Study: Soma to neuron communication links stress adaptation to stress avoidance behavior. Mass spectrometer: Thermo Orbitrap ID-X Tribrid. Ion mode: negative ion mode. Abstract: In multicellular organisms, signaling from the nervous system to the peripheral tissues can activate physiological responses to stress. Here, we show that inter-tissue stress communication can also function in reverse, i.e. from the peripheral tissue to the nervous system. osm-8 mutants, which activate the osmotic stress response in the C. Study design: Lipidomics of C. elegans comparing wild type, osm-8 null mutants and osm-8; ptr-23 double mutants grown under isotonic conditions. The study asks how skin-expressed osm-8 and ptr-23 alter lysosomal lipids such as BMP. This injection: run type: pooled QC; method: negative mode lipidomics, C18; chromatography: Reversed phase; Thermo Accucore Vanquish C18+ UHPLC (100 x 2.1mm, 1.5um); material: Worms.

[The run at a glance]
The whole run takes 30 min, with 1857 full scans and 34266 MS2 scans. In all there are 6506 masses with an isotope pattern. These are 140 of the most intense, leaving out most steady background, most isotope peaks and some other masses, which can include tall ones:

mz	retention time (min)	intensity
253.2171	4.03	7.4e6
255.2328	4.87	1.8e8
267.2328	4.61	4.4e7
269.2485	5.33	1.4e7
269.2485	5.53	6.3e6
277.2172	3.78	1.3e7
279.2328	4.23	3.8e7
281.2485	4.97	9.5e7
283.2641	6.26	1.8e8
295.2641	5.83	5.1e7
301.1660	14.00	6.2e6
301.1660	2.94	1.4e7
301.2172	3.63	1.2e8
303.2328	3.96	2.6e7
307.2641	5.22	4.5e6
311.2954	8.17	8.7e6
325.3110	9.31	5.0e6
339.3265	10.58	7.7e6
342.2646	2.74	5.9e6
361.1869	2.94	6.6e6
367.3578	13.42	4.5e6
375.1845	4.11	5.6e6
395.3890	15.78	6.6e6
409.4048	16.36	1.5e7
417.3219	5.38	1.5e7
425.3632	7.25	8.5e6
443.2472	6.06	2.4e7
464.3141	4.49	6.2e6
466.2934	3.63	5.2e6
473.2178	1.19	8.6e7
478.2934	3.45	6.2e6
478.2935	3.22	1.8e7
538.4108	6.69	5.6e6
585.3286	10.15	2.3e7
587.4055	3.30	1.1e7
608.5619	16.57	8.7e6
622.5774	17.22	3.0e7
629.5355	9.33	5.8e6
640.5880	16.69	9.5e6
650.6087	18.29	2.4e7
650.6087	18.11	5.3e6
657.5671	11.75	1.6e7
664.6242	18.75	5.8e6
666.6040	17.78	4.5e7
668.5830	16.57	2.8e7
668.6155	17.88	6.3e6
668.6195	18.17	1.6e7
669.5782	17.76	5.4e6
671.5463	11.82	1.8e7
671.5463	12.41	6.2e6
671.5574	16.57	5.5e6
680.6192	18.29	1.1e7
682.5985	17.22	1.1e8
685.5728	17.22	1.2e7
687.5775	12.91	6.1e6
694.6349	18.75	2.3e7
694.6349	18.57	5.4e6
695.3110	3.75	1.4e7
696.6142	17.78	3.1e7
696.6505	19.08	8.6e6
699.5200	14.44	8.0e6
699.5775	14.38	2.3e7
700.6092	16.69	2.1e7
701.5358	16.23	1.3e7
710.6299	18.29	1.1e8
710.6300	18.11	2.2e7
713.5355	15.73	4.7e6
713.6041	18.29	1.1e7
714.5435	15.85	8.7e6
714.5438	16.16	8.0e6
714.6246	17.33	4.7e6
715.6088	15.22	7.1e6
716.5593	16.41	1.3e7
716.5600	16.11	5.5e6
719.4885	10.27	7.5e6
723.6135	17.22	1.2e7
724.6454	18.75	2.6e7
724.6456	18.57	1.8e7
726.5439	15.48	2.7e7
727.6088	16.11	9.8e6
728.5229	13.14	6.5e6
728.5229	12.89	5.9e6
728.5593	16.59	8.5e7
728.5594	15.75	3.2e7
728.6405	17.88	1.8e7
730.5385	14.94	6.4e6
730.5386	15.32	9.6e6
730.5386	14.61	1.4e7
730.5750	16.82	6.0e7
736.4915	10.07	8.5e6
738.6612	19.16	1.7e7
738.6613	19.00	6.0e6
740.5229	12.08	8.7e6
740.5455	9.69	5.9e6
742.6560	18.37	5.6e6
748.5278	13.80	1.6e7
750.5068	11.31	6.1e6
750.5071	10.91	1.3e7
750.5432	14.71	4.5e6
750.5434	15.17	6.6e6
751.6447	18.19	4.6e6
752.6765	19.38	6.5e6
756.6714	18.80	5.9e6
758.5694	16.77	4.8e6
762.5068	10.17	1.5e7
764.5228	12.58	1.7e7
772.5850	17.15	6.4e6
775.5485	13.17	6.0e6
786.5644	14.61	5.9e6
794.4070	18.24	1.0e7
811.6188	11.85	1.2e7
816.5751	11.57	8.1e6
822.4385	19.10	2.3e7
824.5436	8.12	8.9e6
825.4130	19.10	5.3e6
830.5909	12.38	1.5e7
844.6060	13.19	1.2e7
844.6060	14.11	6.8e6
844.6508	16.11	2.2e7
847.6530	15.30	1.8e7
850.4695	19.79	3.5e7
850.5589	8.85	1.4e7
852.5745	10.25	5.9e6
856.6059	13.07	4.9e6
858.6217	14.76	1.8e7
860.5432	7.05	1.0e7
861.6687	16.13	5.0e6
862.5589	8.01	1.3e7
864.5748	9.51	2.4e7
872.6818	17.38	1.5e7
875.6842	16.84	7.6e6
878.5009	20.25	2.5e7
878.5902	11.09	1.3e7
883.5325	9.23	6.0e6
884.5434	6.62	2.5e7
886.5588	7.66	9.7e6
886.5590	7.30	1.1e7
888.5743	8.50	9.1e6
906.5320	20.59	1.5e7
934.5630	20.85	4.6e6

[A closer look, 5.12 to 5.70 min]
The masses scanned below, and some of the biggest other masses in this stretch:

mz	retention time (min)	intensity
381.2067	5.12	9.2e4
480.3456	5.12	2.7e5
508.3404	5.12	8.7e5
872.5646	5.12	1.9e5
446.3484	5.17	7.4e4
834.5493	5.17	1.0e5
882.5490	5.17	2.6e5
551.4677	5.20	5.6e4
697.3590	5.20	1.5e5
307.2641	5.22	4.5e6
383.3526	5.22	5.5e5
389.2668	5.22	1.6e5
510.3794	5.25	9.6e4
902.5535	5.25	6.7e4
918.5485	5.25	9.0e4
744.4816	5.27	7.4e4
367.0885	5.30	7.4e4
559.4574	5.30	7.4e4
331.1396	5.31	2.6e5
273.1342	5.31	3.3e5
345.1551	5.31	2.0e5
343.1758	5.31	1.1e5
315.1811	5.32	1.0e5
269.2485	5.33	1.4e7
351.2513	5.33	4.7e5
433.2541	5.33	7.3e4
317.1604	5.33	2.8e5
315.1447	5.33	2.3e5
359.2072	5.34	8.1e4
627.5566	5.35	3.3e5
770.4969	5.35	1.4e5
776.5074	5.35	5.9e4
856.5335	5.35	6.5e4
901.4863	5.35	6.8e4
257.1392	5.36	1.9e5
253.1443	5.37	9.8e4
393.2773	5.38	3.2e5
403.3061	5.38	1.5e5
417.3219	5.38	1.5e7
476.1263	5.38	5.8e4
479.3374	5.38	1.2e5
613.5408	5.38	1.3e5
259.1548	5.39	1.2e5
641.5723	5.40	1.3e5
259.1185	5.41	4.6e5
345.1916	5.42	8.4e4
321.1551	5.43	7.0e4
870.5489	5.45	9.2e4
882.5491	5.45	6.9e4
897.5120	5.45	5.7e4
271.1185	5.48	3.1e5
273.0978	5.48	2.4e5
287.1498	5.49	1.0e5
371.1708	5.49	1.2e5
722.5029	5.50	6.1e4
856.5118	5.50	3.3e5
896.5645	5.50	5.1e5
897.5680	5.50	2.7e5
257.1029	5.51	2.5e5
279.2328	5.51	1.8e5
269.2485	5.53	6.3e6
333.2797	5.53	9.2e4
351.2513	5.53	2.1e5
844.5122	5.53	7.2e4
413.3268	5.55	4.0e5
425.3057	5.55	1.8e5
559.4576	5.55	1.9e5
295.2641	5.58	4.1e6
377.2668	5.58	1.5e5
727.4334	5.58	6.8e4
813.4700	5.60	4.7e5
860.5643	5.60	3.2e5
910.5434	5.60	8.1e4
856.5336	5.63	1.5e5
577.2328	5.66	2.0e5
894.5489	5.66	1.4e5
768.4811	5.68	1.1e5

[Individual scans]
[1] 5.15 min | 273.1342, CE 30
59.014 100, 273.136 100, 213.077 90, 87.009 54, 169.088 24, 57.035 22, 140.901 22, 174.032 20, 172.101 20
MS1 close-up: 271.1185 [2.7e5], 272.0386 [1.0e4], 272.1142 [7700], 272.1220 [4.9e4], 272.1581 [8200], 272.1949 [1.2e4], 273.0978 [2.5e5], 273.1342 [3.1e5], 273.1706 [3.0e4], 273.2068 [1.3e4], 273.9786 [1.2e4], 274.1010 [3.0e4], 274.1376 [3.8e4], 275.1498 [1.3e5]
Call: The ion is C13H21O6-. (p = 1.00).
Peaks:
  m/z 57.035 C3H5O-
  m/z 59.014 C2H3O2-
  m/z 87.009 C3H3O3-
  m/z 213.077 C10H13O5- loss of C3H8O
  m/z 273.136 precursor

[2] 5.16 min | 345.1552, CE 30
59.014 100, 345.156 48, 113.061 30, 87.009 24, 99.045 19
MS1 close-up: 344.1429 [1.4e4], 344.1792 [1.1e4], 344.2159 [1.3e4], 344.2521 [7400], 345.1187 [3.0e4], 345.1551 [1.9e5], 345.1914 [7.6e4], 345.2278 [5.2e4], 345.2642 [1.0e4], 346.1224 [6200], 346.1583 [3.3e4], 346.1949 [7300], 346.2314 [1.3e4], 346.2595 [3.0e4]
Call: The ion is C16H25O8-. (p = 0.98).
Peaks:
  m/z 59.014 C2H3O2-
  m/z 87.009 C3H3O3-
  m/z 99.045 C5H7O2-
  m/z 113.061 C6H9O2-
  m/z 345.156 precursor

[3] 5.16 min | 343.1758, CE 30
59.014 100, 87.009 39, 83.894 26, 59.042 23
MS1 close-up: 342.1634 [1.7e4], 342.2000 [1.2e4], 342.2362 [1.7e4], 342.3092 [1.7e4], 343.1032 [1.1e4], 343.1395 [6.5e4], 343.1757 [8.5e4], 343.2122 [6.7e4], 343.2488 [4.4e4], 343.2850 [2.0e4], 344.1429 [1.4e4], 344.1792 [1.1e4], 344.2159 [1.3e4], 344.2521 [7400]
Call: The ion is C17H27O7-. (p = 0.95).
Peaks:
  m/z 59.014 C2H3O2-
  m/z 87.009 C3H3O3-

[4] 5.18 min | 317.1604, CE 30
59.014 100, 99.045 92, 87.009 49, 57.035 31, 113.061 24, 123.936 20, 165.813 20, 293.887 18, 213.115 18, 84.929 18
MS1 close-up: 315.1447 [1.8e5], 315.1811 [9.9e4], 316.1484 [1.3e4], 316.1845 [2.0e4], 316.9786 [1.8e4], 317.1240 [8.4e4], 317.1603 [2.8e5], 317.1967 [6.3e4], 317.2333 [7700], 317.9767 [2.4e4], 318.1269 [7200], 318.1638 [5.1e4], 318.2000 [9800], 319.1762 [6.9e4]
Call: The ion is C15H25O7-. (p = 0.92).
Peaks:
  m/z 57.035 C3H5O-
  m/z 59.014 C2H3O2-
  m/z 87.009 C3H3O3-
  m/z 99.045 C5H7O2-
  m/z 113.061 C6H9O2-

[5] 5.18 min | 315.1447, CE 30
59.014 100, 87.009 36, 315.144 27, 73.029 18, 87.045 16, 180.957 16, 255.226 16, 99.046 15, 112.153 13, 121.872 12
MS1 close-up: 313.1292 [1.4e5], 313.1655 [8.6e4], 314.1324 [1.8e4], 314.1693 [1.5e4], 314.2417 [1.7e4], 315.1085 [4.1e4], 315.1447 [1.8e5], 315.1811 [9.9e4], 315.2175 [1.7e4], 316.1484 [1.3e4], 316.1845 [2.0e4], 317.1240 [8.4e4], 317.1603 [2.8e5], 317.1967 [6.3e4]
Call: The ion is C15H23O7-. (p = 0.95).
Peaks:
  m/z 59.014 C2H3O2-
  m/z 73.029 C3H5O2-
  m/z 87.009 C3H3O3-
  m/z 87.045 C4H7O2-
  m/z 99.046 C5H7O2-
  m/z 315.144 precursor

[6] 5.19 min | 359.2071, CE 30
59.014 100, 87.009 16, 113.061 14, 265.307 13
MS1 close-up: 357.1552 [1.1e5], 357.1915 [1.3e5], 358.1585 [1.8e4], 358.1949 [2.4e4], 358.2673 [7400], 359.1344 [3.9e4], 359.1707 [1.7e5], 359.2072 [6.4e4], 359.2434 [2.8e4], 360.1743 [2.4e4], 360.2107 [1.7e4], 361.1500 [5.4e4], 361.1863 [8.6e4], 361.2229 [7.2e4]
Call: The ion is C18H31O7-. (p = 0.98).
Peaks:
  m/z 59.014 C2H3O2-
  m/z 87.009 C3H3O3-
  m/z 113.061 C6H9O2-

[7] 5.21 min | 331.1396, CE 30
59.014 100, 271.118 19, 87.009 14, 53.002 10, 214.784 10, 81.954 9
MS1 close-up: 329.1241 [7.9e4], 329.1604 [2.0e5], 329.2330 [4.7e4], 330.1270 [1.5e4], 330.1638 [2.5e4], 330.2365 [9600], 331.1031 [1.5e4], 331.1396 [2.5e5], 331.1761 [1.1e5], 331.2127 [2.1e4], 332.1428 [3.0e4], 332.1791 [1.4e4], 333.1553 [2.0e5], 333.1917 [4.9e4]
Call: The ion is C15H23O8-. (p = 0.99).
Peaks:
  m/z 59.014 C2H3O2-
  m/z 87.009 C3H3O3-
  m/z 271.118 C13H19O6- loss of C2H4O2

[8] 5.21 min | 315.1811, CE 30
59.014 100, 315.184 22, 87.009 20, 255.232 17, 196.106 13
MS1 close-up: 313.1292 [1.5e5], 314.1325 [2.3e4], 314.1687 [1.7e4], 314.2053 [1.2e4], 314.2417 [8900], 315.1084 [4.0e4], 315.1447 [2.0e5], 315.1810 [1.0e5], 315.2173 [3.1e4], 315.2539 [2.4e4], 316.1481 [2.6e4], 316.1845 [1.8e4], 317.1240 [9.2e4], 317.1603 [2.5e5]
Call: Best ion formula, uncertain: C16H27O6-. (p = 0.66) The spectrum may be mixed.
Peaks:
  m/z 59.014 C2H3O2-
  m/z 87.009 C3H3O3-
  m/z 315.184 precursor

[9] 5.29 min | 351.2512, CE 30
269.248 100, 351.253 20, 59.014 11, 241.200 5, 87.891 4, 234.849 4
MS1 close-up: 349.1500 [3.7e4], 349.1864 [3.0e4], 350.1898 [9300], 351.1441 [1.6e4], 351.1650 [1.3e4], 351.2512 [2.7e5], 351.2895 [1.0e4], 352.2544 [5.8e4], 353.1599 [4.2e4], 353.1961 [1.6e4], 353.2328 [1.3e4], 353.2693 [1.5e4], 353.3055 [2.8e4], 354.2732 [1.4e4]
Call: The ion is C19H36NaO4-. This ion alone may not settle the call. (p = 0.95).
Peaks:
  m/z 59.014 C2H3O2-
  m/z 269.248 C17H33O2- loss of C2H3NaO2
  m/z 351.253 precursor

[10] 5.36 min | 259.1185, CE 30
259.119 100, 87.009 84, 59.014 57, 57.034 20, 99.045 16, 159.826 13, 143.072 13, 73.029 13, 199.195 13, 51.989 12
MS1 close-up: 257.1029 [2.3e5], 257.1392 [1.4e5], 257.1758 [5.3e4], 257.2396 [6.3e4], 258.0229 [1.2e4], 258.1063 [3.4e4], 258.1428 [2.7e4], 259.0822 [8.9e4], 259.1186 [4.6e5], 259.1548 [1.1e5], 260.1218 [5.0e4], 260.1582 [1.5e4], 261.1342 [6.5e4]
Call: The ion is C12H19O6-. (p = 1.00).
Peaks:
  m/z 57.034 C3H5O-
  m/z 59.014 C2H3O2-
  m/z 73.029 C3H5O2-
  m/z 87.009 C3H3O3-
  m/z 99.045 C5H7O2-
  m/z 259.119 precursor

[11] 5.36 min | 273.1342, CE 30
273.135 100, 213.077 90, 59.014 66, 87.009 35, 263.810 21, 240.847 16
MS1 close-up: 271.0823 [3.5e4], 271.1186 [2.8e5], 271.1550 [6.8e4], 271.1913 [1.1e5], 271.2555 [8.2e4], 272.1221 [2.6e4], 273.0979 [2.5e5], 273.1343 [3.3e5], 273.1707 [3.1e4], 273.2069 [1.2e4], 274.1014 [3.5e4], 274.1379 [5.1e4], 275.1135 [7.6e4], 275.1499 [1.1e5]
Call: The ion is C13H21O6-. (p = 0.90).
Peaks:
  m/z 59.014 C2H3O2-
  m/z 87.009 C3H3O3-
  m/z 213.077 C10H13O5- loss of C3H8O
  m/z 273.135 precursor

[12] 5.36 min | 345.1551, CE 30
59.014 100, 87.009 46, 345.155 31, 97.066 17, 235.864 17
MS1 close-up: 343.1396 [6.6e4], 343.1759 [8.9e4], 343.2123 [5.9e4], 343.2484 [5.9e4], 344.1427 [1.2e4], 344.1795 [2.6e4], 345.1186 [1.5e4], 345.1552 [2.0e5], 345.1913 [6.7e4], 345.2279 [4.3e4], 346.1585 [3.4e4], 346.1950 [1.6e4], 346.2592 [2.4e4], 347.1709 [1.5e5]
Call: The ion is C16H25O8-. (p = 0.98).
Peaks:
  m/z 59.014 C2H3O2-
  m/z 87.009 C3H3O3-
  m/z 97.066 C6H9O-
  m/z 345.155 precursor

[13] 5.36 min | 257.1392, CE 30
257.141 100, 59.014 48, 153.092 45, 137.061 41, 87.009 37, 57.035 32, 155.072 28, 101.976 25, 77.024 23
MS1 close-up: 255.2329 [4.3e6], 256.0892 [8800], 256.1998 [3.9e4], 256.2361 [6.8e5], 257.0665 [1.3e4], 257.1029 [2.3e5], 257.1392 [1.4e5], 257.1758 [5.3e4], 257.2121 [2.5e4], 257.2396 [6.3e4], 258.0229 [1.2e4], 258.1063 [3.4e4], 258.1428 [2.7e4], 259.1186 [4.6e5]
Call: The ion is C13H21O5-. (p = 1.00).
Peaks:
  m/z 57.035 C3H5O-
  m/z 59.014 C2H3O2-
  m/z 77.024 C2H5O3-
  m/z 87.009 C3H3O3-
  m/z 137.061 C8H9O2-
  m/z 153.092 C9H13O2-
  m/z 155.072 C8H11O3-
  m/z 257.141 precursor

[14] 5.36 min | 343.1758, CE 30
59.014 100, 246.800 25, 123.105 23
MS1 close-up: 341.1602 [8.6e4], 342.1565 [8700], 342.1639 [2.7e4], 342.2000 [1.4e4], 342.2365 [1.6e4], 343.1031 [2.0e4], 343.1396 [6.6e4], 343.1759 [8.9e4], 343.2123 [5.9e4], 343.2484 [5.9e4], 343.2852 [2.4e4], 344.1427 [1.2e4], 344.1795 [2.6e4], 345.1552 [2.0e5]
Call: The ion is C17H27O7-. (p = 0.92).
Peaks:
  m/z 59.014 C2H3O2-

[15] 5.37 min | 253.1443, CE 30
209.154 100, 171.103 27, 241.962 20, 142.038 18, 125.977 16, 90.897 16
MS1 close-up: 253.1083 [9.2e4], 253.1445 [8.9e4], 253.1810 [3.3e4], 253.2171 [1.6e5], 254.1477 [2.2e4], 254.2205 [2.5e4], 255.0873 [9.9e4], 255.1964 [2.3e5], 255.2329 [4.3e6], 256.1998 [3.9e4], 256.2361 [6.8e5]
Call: Ion C14H21O4-, likely [M-H]- of C14H22O4; structure open. (p = 0.95).
Peaks:
  m/z 171.103 C9H15O3- loss of C5H6O
  m/z 209.154 C13H21O2- loss of CO2
Candidates for C14H22O4 [M-H]-, with the chance of each:
  C=C1C(=O)OC(CCCCCCCC)C1C(=O)O, p=45%
  4-methyl-2-octyl-5-oxo-2H-furan-3-carboxylic acid, CCCCCCCCC1OC(=O)C(C)=C1C(=O)O, p=4%
  none of these, p=51%

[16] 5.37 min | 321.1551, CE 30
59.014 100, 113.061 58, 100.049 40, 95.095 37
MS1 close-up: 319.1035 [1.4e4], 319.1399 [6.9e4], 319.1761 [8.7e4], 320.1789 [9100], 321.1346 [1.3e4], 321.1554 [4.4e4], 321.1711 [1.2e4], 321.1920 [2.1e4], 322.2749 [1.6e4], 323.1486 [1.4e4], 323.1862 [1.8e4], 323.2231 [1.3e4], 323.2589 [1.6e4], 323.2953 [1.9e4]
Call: The ion is C14H25O8-. (p = 0.98).
Peaks:
  m/z 59.014 C2H3O2-
  m/z 113.061 C6H9O2-

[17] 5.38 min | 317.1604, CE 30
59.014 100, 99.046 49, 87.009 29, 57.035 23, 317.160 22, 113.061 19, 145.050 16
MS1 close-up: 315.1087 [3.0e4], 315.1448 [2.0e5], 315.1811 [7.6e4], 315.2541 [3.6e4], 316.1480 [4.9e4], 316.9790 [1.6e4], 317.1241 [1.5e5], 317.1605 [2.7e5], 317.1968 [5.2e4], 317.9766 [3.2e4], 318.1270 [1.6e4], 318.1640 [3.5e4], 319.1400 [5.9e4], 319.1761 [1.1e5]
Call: The ion is C15H25O7-. (p = 0.92).
Peaks:
  m/z 57.035 C3H5O-
  m/z 59.014 C2H3O2-
  m/z 87.009 C3H3O3-
  m/z 99.046 C5H7O2-
  m/z 113.061 C6H9O2-
  m/z 317.160 precursor

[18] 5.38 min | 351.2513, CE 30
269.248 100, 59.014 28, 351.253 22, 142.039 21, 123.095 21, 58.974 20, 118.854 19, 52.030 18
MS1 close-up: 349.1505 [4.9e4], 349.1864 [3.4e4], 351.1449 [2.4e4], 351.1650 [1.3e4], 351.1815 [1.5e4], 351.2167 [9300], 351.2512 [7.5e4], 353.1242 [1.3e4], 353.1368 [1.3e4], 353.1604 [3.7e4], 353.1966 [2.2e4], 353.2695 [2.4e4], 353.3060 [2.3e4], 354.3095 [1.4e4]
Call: The ion is C19H36NaO4-. This ion alone may not settle the call. (p = 0.93).
Peaks:
  m/z 59.014 C2H3O2-
  m/z 269.248 C17H33O2- loss of C2H3NaO2
  m/z 351.253 precursor

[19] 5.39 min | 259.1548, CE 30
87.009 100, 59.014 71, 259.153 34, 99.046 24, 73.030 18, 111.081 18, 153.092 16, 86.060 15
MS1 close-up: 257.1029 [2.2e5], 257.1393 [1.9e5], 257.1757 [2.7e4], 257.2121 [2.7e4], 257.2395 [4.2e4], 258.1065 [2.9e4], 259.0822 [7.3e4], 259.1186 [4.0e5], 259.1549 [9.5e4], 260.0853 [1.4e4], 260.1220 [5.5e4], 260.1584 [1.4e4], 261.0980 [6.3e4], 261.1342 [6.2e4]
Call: The ion is C13H23O5-. (p = 1.00).
Peaks:
  m/z 59.014 C2H3O2-
  m/z 73.030 C3H5O2-
  m/z 87.009 C3H3O3-
  m/z 99.046 C5H7O2-
  m/z 111.081 C7H11O-
  m/z 153.092 C9H13O2-
  m/z 259.153 precursor

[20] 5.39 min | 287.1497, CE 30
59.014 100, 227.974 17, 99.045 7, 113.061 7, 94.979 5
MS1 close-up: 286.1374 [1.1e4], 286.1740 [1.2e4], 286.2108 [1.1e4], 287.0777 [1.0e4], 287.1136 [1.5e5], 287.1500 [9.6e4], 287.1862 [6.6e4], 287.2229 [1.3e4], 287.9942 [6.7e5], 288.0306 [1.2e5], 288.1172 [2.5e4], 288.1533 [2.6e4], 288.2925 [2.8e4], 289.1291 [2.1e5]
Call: The ion is C14H23O6-. (p = 0.93).
Peaks:
  m/z 59.014 C2H3O2-
  m/z 99.045 C5H7O2-
  m/z 113.061 C6H9O2-

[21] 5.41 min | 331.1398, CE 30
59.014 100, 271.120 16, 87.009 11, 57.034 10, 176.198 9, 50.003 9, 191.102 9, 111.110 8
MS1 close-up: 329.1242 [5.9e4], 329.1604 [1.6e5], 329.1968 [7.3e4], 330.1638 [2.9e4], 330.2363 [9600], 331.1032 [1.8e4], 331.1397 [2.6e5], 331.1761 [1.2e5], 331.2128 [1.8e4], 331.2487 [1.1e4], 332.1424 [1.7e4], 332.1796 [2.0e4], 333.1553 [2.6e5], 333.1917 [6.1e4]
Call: The ion is C15H23O8-. (p = 0.99).
Peaks:
  m/z 57.034 C3H5O-
  m/z 59.014 C2H3O2-
  m/z 87.009 C3H3O3-

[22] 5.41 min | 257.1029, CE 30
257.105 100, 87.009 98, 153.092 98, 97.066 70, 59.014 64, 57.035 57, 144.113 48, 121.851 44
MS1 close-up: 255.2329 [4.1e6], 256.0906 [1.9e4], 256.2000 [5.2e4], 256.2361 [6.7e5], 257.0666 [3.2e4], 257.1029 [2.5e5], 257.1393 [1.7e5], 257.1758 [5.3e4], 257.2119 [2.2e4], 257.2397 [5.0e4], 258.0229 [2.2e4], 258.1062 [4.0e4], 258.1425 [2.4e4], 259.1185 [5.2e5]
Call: The ion is C12H17O6-. (p = 0.99).
Peaks:
  m/z 57.035 C3H5O-
  m/z 59.014 C2H3O2-
  m/z 87.009 C3H3O3-
  m/z 97.066 C6H9O-
  m/z 153.092 C9H13O2-
  m/z 257.105 precursor

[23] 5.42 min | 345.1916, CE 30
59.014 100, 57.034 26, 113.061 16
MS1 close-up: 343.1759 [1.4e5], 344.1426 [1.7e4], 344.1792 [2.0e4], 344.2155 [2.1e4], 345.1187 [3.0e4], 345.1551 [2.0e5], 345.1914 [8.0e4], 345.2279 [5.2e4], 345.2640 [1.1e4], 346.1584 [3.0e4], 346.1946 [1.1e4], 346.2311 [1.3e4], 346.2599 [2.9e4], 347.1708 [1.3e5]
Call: The ion is C17H29O7-. (p = 0.98).
Peaks:
  m/z 57.034 C3H5O-
  m/z 59.014 C2H3O2-
  m/z 113.061 C6H9O2-

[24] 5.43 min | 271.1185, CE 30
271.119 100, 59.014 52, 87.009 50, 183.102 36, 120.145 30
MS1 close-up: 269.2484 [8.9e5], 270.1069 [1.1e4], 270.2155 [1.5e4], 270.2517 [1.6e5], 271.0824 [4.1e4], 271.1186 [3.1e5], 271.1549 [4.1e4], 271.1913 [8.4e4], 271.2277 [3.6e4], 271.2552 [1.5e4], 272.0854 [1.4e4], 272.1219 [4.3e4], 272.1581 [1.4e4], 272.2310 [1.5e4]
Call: The ion is C13H19O6-. (p = 0.97).
Peaks:
  m/z 59.014 C2H3O2-
  m/z 87.009 C3H3O3-
  m/z 183.102 C10H15O3- loss of C3H4O3
  m/z 271.119 precursor

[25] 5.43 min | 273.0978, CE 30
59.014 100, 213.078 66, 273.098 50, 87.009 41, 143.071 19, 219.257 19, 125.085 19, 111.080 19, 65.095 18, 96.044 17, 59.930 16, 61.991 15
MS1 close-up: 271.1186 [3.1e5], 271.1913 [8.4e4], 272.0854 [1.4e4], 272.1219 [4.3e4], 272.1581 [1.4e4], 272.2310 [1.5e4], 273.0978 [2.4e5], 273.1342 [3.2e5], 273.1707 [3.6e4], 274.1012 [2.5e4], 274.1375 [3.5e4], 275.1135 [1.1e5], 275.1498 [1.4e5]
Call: The ion is C12H17O7-. A better scan would help confirm this. The spectrum may be mixed.

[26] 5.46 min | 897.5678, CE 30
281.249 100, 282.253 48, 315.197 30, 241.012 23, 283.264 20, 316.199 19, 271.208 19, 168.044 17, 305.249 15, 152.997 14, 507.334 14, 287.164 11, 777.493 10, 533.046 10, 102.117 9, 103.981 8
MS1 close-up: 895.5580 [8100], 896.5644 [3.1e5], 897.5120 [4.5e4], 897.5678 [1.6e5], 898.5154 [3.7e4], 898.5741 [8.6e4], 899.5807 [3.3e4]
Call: Ion C48H83NO12P-, likely [M+CH3COO]- of C46H80NO10P; structure open. The selected precursor is its M+1 isotope peak. (p = 0.71)

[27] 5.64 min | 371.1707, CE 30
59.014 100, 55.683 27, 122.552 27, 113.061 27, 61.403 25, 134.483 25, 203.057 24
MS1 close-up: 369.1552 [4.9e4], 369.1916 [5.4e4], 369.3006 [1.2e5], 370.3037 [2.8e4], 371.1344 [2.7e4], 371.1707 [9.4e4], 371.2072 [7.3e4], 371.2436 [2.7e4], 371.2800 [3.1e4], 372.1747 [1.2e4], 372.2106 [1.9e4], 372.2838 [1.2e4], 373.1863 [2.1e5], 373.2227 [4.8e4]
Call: The ion is C18H27O8-. The spectrum may be mixed.

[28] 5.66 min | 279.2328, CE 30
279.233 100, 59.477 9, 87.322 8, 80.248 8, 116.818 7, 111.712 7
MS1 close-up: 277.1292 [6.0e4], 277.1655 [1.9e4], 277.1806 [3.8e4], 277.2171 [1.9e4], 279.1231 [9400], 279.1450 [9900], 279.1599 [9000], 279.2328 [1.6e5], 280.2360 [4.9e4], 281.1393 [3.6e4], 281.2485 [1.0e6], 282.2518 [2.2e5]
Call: Best ion formula, uncertain: C18H31O2-. A better scan would help confirm this.

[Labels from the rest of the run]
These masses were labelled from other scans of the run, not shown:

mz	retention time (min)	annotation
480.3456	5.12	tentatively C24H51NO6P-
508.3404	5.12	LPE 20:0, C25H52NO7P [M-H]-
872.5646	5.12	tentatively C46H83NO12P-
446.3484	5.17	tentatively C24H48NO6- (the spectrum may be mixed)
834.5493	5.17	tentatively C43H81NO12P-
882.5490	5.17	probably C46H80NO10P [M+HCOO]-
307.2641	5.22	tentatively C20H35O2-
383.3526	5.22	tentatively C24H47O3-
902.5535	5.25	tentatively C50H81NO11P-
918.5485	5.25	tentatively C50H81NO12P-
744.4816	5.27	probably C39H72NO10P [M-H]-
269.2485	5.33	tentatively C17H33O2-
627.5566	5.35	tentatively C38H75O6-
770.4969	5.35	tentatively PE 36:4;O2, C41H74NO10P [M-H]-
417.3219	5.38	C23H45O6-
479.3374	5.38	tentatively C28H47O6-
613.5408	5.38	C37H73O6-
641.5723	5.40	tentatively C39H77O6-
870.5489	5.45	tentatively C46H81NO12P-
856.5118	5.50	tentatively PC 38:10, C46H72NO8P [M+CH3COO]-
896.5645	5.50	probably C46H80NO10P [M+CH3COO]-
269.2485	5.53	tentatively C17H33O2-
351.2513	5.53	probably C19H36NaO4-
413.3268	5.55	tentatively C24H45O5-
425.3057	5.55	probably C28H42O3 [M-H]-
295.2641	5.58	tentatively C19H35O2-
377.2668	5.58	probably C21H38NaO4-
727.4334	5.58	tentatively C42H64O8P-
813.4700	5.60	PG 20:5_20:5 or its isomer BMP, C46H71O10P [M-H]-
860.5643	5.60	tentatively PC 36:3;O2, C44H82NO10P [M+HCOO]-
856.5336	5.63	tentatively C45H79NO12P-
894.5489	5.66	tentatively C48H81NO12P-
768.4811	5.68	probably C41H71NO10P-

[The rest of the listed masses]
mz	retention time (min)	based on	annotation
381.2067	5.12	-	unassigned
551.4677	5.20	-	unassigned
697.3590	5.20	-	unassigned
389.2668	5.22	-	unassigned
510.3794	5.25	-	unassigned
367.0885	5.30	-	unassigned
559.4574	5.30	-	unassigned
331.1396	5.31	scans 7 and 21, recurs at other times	C15H23O8- (perhaps background, or a peak's tail)
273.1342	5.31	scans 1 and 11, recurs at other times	C13H21O6- (perhaps background, or a peak's tail)
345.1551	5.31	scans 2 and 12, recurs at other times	C16H25O8- (perhaps background, or a peak's tail)
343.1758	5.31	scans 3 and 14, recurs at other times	C17H27O7- (perhaps background, or a peak's tail)
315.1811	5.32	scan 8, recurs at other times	tentatively C16H27O6- (the spectrum may be mixed) (perhaps background, or a peak's tail)
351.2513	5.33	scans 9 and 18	probably C19H36NaO4-
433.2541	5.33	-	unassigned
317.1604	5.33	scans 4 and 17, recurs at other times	C15H25O7- (perhaps background, or a peak's tail)
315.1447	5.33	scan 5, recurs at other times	C15H23O7- (perhaps background, or a peak's tail)
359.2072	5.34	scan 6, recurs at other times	C18H31O7- (perhaps background, or a peak's tail)
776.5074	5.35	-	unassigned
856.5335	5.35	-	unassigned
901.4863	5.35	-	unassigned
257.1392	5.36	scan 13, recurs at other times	C13H21O5- (perhaps background, or a peak's tail)
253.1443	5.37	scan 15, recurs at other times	probably C14H22O4 [M-H]- (perhaps background, or a peak's tail)
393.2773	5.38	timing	probably [M+Cl]- of the molecule that gives 417.3219 (C21H42O4)
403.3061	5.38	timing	probably [M+HCOO]- of the molecule that gives 417.3219 (C21H42O4)
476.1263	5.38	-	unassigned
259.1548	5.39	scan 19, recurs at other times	C13H23O5- (perhaps background, or a peak's tail)
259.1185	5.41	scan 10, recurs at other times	C12H19O6- (perhaps background, or a peak's tail)
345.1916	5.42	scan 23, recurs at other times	C17H29O7- (perhaps background, or a peak's tail)
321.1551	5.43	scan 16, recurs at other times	C14H25O8- (perhaps background, or a peak's tail)
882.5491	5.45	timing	probably [M+HCOO]- of the molecule that gives 896.5645 (C46H80NO10P)
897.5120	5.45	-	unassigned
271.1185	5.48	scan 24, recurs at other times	C13H19O6- (perhaps background, or a peak's tail)
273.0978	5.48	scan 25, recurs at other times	probably C12H17O7- (the spectrum may be mixed) (perhaps background, or a peak's tail)
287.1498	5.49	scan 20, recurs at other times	C14H23O6- (perhaps background, or a peak's tail)
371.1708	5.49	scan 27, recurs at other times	probably C18H27O8- (the spectrum may be mixed) (perhaps background, or a peak's tail)
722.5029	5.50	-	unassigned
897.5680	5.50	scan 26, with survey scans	probably an isotope peak of 896.5645
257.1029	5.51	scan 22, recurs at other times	C12H17O6- (perhaps background, or a peak's tail)
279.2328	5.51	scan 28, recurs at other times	tentatively C18H31O2- (perhaps background, or a peak's tail)
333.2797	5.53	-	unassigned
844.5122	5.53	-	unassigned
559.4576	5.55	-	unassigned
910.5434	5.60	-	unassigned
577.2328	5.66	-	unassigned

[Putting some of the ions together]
- At 5.38 min, 3 masses probably come from one molecule, C21H42O4: 417.3219 [M+CH3COO]-, 403.3061 [M+HCOO]- and 393.2773 [M+Cl]-.
- At 5.50 min, 2 masses probably come from one molecule, C46H80NO10P: 896.5645 [M+CH3COO]- and 882.5491 [M+HCOO]-.